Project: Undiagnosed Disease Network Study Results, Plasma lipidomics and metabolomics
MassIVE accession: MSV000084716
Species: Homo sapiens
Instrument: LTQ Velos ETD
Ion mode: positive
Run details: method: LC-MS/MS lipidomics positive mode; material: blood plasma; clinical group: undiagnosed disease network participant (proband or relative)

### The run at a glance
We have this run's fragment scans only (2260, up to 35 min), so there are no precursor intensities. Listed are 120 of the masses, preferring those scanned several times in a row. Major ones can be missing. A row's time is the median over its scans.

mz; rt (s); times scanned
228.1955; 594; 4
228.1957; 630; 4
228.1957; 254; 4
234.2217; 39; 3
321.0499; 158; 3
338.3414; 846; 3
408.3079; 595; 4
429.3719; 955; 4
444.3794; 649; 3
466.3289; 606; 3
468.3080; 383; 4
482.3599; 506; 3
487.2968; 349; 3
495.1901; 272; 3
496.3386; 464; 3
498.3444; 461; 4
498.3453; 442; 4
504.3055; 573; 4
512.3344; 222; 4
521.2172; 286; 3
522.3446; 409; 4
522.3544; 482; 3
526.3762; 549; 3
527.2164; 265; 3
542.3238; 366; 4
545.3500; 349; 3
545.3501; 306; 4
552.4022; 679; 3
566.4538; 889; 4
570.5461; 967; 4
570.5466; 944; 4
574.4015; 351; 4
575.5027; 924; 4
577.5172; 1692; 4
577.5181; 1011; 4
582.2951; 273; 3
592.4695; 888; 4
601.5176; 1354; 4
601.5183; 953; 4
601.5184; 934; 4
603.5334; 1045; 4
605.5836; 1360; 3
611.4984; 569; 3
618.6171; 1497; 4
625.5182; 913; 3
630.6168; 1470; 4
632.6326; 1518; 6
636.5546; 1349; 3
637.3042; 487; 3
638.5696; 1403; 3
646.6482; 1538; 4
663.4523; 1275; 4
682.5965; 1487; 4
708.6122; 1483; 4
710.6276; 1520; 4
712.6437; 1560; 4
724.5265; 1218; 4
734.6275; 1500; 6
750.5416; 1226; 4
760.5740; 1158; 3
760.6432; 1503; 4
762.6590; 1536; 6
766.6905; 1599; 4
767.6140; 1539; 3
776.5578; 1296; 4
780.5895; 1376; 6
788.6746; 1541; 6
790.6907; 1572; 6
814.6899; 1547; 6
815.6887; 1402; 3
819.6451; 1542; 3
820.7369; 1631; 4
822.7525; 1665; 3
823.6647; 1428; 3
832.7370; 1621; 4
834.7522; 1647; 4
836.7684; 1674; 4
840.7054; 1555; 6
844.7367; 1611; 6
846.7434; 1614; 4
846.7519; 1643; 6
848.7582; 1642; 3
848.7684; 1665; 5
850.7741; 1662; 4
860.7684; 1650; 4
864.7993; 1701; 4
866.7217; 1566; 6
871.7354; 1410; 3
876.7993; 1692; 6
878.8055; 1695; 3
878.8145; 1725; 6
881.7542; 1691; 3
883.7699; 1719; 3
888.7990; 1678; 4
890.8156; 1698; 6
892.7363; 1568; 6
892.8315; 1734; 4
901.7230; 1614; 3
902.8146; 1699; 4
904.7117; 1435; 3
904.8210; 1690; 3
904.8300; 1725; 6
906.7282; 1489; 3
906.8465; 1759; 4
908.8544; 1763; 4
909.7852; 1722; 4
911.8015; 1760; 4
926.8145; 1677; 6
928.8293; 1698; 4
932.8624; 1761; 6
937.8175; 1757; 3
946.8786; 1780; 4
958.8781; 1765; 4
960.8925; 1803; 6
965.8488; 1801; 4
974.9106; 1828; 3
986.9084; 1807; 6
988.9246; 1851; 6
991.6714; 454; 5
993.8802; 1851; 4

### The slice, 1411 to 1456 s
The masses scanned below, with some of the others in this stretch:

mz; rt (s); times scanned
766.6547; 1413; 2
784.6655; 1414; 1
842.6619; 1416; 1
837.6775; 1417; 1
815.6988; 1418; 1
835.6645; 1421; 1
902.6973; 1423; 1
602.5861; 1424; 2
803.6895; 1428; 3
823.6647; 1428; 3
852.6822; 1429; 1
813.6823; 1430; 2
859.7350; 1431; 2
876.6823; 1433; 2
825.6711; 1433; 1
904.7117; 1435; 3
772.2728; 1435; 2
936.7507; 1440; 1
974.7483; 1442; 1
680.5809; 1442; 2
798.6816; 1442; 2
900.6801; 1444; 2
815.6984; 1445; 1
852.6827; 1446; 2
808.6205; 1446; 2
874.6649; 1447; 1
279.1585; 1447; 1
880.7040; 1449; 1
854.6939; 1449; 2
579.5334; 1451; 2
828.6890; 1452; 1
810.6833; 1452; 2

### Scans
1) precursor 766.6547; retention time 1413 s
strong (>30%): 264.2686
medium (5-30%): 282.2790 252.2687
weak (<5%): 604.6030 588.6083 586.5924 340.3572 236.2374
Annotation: Likely formula C46H89NO8 ([M+H-H2O]+, ion C46H88NO7+). Estimated probability 0.99. Class: Sphingolipids.
Fragment ions:
- 252.2687 C17H34N+
- 264.2686 C18H34N+
- 282.2790 C18H36NO+
- 588.6083 C40H78NO+

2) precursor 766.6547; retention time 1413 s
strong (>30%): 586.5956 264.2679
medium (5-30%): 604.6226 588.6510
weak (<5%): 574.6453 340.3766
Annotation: The ion is C46H88NO7+. A better scan would help confirm this.

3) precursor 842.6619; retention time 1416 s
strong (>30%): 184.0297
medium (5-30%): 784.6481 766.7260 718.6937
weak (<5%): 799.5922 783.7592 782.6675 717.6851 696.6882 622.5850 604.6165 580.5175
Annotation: The ion is C48H93NO8P+. A better scan would help confirm this. Estimated probability 0.91.

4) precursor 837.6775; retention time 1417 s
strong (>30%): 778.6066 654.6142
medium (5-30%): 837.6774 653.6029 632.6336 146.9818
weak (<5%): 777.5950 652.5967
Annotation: Probably SM 42:1;O2, C47H95N2O6P, as [M+Na]+. Estimated probability 0.87.
Fragment ions:
- 146.9818 C2H5NaO4P+
- 654.6142 C42H81NNaO2+
- 778.6066 C44H86NNaO6P+
- 837.6774 precursor

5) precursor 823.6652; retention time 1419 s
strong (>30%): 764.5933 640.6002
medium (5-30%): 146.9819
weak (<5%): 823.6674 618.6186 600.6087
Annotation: Likely formula C46H93N2O6P ([M+Na]+, ion C46H93N2NaO6P+). Estimated probability 0.92. Class: Sphingolipids.
Fragment ions:
- 146.9819 C2H5NaO4P+
- 764.5933 C43H84NNaO6P+
- 823.6674 precursor

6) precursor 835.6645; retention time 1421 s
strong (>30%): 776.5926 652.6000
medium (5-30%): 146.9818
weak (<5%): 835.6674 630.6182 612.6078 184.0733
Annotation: Lipid SM 42:2;O2 (C47H93N2O6P, [M+Na]+); chains and positions are not fixed. Estimated probability 0.94.
Fragment ions:
- 146.9818 C2H5NaO4P+
- 776.5926 C44H84NNaO6P+
- 835.6674 precursor

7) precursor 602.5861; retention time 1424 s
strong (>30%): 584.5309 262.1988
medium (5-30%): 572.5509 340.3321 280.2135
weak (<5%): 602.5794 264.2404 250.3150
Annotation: The ion is C40H76NO2+. A better scan would help confirm this. Some main peaks are unassigned, so the spectrum may be mixed.

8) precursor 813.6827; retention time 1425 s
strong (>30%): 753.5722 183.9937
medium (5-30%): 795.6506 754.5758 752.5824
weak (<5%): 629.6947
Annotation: Tentative composition C47H94N2O6P+. A better scan would help confirm this.

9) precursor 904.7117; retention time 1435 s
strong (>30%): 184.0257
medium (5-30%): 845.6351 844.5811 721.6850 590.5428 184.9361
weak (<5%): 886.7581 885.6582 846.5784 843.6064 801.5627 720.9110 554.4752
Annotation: Tentative composition C54H99NO7P+. A better scan would help confirm this.

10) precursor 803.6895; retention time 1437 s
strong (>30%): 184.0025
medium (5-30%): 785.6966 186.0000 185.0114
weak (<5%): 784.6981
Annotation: Tentative composition C46H94N2O6P+. What was isolated is the M+2 isotope of that ion.

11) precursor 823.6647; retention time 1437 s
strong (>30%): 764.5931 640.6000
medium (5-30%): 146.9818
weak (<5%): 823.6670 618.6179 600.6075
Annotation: Likely formula C46H93N2O6P ([M+Na]+, ion C46H93N2NaO6P+). Estimated probability 0.92. Class: Sphingolipids.
Fragment ions:
- 146.9818 C2H5NaO4P+
- 764.5931 C43H84NNaO6P+
- 823.6670 precursor

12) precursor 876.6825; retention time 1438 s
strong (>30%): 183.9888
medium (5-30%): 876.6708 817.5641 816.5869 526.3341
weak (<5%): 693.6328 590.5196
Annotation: Tentative composition C52H95NO7P+. A better scan would help confirm this.

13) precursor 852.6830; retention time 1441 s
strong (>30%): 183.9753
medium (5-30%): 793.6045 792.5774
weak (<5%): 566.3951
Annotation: Tentative composition C50H95NO7P+. A better scan would help confirm this.

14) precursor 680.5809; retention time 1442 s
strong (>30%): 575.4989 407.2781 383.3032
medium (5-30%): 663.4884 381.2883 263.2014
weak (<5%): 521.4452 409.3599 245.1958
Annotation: Tentative composition C41H78NO6+.

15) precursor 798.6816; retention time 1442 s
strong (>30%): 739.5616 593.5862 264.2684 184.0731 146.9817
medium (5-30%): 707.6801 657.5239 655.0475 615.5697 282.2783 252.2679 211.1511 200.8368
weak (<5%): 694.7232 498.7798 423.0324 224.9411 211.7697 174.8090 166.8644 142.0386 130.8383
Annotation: Fragments are those of a hexosylceramide. Mass fits HexCer 18:1;O2/23:0, C47H91NO8, as [M+H]+.
Fragment ions:
- 252.2679 C17H34N+
- 264.2684 C18H34N+
- 282.2783 C18H36NO+
- 593.5862 C39H77O3+

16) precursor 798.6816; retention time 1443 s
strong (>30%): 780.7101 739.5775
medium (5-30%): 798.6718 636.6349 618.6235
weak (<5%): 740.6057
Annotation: The ion is C47H92NO8+. A better scan would help confirm this. Some main peaks are unassigned, so the spectrum may be mixed.

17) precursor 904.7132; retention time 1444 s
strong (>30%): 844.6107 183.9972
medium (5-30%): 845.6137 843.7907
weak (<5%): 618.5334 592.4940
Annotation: Tentative composition C54H99NO7P+. A better scan would help confirm this. Some main peaks are unassigned, so the spectrum may be mixed.

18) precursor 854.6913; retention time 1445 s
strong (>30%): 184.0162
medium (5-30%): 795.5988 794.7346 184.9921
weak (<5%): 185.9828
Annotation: A weak lead: PC O-42:4, C50H94NO7P, [M+H]+. What was isolated is the M+2 isotope of that ion. Estimated probability 0.59.

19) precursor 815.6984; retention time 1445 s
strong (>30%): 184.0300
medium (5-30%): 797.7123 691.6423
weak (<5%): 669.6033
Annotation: Probably SM 42:1;O2, C47H95N2O6P, as [M+H]+. Estimated probability 0.74.

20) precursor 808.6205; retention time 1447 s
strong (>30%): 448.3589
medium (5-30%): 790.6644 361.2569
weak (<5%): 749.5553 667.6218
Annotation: The ion is C47H87NO7P+. A better scan would help confirm this.

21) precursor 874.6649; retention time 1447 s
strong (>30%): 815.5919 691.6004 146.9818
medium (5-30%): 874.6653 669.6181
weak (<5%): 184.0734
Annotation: A weak lead: PC O-42:4, C50H94NO7P, [M+Na]+. Another ion of the same compound would help confirm this. Estimated probability 0.63.
Fragment ions:
- 146.9818 C2H5NaO4P+
- 815.5919 C47H85NaO7P+
- 874.6653 precursor

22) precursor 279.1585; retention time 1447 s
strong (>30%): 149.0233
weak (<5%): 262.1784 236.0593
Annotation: Likely formula C16H22O4 ([M+H]+, ion C16H23O4+). Estimated probability 0.77. Class: Benzene and substituted derivatives.
Fragment ions:
- 149.0233 C8H5O3+
Ranked candidates for C16H22O4 [M+H]+:
- Dibutyl phthalate, CCCCOC(=O)c1ccccc1C(=O)OCCCC (27%)
- Diisobutyl phthalate, CC(C)COC(=O)c1ccccc1C(=O)OCC(C)C (7%)
- Octyl hydrogen phthalate, CCCCCCCCOC(=O)c1ccccc1C(=O)O (7%)
- other (59%)

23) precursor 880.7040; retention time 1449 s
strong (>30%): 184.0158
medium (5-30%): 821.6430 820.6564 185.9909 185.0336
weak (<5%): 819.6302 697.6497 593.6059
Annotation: A weak lead: PC 44:3, C52H98NO8P, [M+H-H2O]+. What was isolated is the M+2 isotope of that ion. Estimated probability 0.59.

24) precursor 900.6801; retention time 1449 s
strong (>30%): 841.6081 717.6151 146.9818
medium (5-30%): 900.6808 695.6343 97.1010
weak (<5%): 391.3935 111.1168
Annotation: Likely formula C52H96NO7P ([M+Na]+, ion C52H96NNaO7P+). Estimated probability 0.96. Class: Glycerophospholipids.
Fragment ions:
- 97.1010 C7H13+
- 111.1168 C8H15+
- 146.9818 C2H5NaO4P+
- 695.6343 C47H83O3+
- 841.6081 C49H87NaO7P+
- 900.6808 precursor

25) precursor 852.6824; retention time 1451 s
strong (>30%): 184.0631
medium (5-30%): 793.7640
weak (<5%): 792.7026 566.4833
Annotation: Comes out with scan 21, and together they fit one molecule, C50H94NO7P, as [M+Na]+ there and [M+H]+ here. So this ion is probably C50H95NO7P+.

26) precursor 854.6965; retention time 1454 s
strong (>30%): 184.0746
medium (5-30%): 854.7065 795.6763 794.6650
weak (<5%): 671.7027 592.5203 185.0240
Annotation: [M+H]+ of PC O-42:3, C50H96NO7P (rule-based lipid annotation). Only the total of carbons and double bonds is known.
Fragment ions:
- 184.0746 C12H10NO+
- 854.7065 precursor

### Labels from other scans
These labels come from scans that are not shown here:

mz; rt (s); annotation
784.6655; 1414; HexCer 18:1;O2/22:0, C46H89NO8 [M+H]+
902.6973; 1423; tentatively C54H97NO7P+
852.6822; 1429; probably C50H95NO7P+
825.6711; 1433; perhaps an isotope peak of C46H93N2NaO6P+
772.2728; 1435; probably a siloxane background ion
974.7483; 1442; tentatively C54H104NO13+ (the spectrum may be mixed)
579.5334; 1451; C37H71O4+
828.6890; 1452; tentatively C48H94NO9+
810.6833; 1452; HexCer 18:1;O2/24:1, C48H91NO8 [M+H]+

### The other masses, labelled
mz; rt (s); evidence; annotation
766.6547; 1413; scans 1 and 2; probably C46H89NO8 [M+H-H2O]+
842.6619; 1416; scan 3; probably C48H93NO8P+
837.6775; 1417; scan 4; likely SM 42:1;O2, C47H95N2O6P [M+Na]+
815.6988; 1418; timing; probably [M+H]+ of the molecule that gives 837.6775 (likely SM 42:1;O2)
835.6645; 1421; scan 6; SM 42:2;O2, C47H93N2O6P [M+Na]+
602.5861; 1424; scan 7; probably C40H76NO2+ (the spectrum may be mixed)
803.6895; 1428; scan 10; perhaps an isotope peak of C46H94N2O6P+
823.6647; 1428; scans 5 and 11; probably C46H93N2O6P [M+Na]+
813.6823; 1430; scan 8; tentatively C47H94N2O6P+
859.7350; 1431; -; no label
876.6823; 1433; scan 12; tentatively C52H95NO7P+
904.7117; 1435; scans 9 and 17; tentatively C54H99NO7P+
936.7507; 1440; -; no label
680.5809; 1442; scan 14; tentatively C41H78NO6+
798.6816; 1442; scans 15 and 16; HexCer 18:1;O2/23:0, C47H91NO8 [M+H]+
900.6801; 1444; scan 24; probably C52H96NO7P [M+Na]+
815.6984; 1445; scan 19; likely SM 42:1;O2, C47H95N2O6P [M+H]+
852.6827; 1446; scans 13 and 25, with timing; probably [M+H]+ of the molecule that gives 874.6649 (tentatively PC O-42:4)
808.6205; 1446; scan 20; probably C47H87NO7P+
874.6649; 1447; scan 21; tentatively PC O-42:4, C50H94NO7P [M+Na]+
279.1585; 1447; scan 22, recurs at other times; probably C16H22O4 [M+H]+ (perhaps background, or a peak's tail)
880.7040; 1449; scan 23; perhaps an isotope peak of C52H97NO7P+
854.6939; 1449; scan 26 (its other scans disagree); PC O-42:3, C50H96NO7P [M+H]+

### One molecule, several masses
- At 1417 s, 2 masses probably come from one molecule, likely SM 42:1;O2 (C47H95N2O6P): 837.6775 [M+Na]+ and 815.6988 [M+H]+.
- At 1447 s, 2 masses probably come from one molecule, tentatively PC O-42:4 (C50H94NO7P): 874.6649 [M+Na]+ and 852.6827 [M+H]+.